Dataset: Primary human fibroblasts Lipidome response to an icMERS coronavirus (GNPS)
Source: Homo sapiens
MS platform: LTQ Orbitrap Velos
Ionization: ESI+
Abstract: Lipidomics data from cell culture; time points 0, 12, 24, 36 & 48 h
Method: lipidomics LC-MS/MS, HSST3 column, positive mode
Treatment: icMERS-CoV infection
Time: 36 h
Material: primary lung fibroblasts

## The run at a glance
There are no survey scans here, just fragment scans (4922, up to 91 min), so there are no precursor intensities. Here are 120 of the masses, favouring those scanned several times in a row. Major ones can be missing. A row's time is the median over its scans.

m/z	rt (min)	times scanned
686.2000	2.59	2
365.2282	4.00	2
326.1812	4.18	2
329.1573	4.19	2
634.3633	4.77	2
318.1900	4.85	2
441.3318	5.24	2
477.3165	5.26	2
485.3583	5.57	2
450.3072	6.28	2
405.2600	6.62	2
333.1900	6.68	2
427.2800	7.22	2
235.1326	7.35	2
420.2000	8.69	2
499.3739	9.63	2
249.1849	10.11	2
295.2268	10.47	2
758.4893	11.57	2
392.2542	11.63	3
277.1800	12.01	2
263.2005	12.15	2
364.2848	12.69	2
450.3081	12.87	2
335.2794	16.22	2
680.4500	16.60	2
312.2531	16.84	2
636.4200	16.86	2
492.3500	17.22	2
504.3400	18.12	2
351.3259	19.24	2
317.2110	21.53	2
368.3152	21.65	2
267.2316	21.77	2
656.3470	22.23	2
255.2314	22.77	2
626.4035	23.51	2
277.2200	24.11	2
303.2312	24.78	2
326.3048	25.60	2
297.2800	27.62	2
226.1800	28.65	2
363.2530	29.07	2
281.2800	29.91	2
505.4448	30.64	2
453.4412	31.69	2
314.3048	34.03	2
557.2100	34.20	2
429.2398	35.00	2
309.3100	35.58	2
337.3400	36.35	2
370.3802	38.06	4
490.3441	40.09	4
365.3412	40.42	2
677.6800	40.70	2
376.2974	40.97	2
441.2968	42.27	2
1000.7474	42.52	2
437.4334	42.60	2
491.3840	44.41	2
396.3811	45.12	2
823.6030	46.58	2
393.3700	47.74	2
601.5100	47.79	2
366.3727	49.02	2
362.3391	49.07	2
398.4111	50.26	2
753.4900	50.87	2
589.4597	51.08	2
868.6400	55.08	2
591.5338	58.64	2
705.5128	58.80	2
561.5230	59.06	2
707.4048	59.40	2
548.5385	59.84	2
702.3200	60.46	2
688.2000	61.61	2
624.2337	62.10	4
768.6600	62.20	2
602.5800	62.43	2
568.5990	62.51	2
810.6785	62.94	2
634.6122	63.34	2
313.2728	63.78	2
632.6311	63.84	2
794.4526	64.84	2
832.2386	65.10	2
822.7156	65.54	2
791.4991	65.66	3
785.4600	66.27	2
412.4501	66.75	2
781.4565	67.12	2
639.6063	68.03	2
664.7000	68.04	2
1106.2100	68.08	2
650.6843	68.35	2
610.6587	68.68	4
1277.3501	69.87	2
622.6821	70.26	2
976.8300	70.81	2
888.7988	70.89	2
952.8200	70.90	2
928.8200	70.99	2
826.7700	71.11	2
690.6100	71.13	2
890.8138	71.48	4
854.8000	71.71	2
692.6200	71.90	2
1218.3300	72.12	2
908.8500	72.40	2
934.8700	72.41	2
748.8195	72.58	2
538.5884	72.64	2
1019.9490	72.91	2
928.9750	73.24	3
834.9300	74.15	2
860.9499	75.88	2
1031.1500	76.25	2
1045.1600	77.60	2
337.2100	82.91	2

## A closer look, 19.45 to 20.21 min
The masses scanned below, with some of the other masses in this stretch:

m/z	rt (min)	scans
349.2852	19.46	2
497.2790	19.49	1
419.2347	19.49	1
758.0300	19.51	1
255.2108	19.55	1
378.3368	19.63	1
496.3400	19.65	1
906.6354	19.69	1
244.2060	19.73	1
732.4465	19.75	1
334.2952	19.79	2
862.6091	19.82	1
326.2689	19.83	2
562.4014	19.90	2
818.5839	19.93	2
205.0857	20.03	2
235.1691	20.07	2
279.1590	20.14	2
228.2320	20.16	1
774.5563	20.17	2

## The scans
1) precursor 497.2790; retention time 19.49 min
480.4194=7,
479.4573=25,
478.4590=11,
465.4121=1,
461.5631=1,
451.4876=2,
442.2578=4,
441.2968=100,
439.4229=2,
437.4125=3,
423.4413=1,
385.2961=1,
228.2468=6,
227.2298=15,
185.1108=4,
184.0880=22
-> Best ion formula, uncertain: C28H43NaO4P+. This ion alone may not settle the call.

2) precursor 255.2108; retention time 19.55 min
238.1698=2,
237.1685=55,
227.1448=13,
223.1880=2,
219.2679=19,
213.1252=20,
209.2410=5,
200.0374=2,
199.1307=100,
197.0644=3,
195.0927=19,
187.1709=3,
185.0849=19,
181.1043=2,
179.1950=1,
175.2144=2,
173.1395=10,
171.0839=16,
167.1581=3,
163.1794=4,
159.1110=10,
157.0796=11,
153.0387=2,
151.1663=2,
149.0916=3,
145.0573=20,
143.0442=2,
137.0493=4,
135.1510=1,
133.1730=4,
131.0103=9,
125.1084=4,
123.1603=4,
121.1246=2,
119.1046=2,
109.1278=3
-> Best ion formula, uncertain: C19H27+. A better scan would help confirm this. Much of the strong signal is not assigned to this ion.

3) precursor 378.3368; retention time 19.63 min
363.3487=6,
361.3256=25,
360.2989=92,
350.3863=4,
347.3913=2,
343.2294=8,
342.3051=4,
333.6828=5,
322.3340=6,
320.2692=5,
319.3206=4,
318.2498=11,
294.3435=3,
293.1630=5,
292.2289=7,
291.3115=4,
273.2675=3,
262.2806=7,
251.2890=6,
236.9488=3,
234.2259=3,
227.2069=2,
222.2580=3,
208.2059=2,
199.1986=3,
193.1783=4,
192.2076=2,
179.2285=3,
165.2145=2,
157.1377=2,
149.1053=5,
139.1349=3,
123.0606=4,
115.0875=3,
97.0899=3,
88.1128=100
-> Best ion formula, uncertain: C24H44NO2+. (p = 0.59).
Fragment ions:
  88.1128 C5H14N+
  292.2289 C18H30NO2+ (loss of C6H14)

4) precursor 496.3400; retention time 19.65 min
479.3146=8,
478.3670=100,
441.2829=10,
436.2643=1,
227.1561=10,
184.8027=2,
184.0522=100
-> Best ion formula, uncertain: C24H51NO7P+. A better scan would help confirm this. (p = 0.88).
Fragment ions:
  479.3146 C24H48O7P+ (loss of NH3)

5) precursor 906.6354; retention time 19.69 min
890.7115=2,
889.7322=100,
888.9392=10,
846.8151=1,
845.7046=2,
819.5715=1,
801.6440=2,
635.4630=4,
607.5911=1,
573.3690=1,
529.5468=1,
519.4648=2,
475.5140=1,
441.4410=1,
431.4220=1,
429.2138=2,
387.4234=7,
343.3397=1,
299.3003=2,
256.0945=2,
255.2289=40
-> Best ion formula, uncertain: C44H92NO17+. A better scan would help confirm this. Much of the strong signal is not assigned to this ion.

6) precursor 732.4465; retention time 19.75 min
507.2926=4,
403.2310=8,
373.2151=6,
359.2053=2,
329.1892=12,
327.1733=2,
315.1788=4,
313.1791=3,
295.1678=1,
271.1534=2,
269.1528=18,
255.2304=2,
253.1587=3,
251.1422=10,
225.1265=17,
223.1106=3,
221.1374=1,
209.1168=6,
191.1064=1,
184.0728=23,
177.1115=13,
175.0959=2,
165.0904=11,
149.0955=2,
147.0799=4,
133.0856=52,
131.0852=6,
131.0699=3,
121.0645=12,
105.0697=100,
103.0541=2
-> By mass alone: 131.0852 C10H11+, 105.0697 C8H9+.

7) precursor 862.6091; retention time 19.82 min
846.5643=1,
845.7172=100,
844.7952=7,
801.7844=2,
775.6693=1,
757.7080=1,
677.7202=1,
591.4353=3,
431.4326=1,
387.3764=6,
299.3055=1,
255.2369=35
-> Best ion formula, uncertain: C42H88NO16+. A better scan would help confirm this. Much of the strong signal is not assigned to this ion.

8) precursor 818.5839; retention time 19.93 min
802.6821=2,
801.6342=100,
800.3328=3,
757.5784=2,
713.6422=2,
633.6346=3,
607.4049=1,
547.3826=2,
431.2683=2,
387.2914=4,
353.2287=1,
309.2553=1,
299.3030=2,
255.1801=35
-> Ion formula C40H84NO15+; adduct and structure open. A better scan would help confirm this. Much of the strong signal is not assigned to this ion.

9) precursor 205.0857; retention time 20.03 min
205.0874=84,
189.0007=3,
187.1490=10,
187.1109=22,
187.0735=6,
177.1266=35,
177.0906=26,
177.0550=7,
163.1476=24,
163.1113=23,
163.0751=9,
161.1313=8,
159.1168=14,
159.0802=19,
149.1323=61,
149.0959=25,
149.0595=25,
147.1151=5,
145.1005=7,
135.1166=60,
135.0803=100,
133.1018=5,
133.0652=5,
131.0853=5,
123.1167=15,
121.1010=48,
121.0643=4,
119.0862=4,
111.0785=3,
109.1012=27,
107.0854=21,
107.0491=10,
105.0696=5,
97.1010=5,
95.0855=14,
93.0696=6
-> Ion formula C12H13O3+; adduct and structure open.

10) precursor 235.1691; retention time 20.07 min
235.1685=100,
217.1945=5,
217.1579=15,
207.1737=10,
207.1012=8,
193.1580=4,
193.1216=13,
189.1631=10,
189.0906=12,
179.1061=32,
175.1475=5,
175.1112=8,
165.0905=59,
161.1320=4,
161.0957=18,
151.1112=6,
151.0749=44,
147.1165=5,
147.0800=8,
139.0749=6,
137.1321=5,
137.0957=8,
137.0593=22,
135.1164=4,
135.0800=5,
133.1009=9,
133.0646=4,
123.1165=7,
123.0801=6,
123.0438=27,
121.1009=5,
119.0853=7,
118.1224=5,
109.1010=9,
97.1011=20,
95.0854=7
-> Ion formula C15H23O2+; adduct and structure open. (p = 1.00).
Fragment ions:
  95.0854 C7H11+
  97.1011 C7H13+
  109.1010 C8H13+
  119.0853 C9H11+
  121.1009 C9H13+
  123.0438 C7H7O2+
  123.0801 C8H11O+
  123.1165 C9H15+
  133.0646 C9H9O+
  133.1009 C10H13+
  135.0800 C9H11O+
  135.1164 C10H15+
  137.0593 C8H9O2+ (loss of C7H14)
  137.0957 C9H13O+ (loss of C6H10O)
  137.1321 C10H17+ (loss of C5H6O2)
  139.0749 C8H11O2+ (loss of C7H12)
  147.0800 C10H11O+ (loss of C5H12O)
  147.1165 C11H15+ (loss of C4H8O2)
  151.0749 C9H11O2+ (loss of C6H12)
  151.1112 C10H15O+ (loss of C5H8O)
  161.0957 C11H13O+ (loss of C4H10O)
  161.1320 C12H17+ (loss of C3H6O2)
  165.0905 C10H13O2+ (loss of C5H10)
  175.1112 C12H15O+ (loss of C3H8O)
  175.1475 C13H19+ (loss of C2H4O2)
  179.1061 C11H15O2+ (loss of C4H8)
  189.1631 C14H21+ (loss of CH2O2)
  193.1216 C12H17O2+ (loss of C3H6)
  193.1580 C13H21O+ (loss of C2H2O)
  207.1737 C14H23O+ (loss of CO)
  217.1579 C15H21O+ (loss of H2O)
  235.1685 C15H23O2+ precursor

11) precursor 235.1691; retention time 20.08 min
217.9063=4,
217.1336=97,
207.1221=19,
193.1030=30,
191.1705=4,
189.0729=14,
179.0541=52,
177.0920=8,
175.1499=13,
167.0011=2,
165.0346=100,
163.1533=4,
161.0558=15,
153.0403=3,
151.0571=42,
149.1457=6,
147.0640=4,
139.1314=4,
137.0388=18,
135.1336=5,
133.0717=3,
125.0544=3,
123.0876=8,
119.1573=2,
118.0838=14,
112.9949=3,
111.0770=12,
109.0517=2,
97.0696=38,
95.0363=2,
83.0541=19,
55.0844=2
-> Ion formula C15H23O2+; adduct and structure open. A better scan would help confirm this. Much of the strong signal is not assigned to this ion.

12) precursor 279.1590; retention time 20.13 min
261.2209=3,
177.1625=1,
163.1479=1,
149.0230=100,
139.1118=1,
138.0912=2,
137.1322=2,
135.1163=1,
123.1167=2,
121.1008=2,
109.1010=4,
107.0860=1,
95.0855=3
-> Putatively Dibutyl phthalate (C16H22O4, [M+H]+): O=C(OCCCC)c1ccccc1C(=O)OCCCC Isomers are not excluded.
Fragment ions:
  95.0855 C7H11+
  109.1010 C8H13+
  121.1008 C9H13+
  123.1167 C9H15+
  135.1163 C10H15+
  137.1322 C10H17+
  139.1118 C9H15O+
  149.0230 C8H5O3+

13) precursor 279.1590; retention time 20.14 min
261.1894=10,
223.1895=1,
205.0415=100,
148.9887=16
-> Ion formula C16H23O4+; adduct and structure open. A better scan would help confirm this. Much of the strong signal is not assigned to this ion.

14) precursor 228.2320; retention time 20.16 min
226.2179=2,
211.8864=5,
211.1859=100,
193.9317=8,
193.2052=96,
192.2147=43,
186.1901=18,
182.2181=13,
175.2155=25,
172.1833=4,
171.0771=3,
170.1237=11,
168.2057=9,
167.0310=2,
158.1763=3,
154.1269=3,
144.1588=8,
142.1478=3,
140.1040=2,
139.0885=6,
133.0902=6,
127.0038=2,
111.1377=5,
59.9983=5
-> Best ion formula, uncertain: C14H30NO+. A better scan would help confirm this.

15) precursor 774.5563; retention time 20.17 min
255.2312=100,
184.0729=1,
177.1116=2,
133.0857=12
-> [M+NH4]+ of C38H76O14; a weak lead is CCCCCCCCCCCCCC(=O)OCCOCCOCCOCCOCCOCCOCCOCCOCCOCCOCCOCCO or something close to it. (p = 0.51).
Fragment ions:
  133.0857 C6H13O3+
  255.2312 C16H31O2+
Possible structures for C38H76O14 [M+NH4]+ (probability):
  33% CCCCCCCCCCCCCC(=O)OCCOCCOCCOCCOCCOCCOCCOCCOCCOCCOCCOCCO
  67% something else

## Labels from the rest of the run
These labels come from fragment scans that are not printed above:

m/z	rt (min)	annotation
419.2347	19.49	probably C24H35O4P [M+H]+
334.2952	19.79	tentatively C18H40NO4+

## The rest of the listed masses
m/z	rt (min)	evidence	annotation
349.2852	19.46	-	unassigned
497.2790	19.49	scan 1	tentatively C28H43NaO4P+
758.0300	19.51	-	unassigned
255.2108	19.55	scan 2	tentatively C19H27+ (the spectrum may be mixed)
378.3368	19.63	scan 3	tentatively C24H44NO2+
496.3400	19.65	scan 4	tentatively C24H51NO7P+
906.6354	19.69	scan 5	tentatively C44H92NO17+ (the spectrum may be mixed)
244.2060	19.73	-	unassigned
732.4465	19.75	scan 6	unassigned
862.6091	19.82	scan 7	tentatively C42H88NO16+ (the spectrum may be mixed)
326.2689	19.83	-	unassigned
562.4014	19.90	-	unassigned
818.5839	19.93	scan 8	probably C40H84NO15+ (the spectrum may be mixed)
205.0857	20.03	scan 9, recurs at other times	probably C12H13O3+ (perhaps background, or a peak's tail)
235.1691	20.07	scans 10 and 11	C15H23O2+
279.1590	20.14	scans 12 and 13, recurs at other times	putatively Dibutyl phthalate or an isomer, C16H22O4 [M+H]+, usually a lab contaminant (perhaps background, or a peak's tail)
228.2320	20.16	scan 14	tentatively C14H30NO+
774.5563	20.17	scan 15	tentatively CCCCCCCCCCCCCC(=O)OCCOCCOCCOCCOCCOCCOCCOCCOCCOCCOCCOCCO or an isomer, C38H76O14 [M+NH4]+, usually a lab contaminant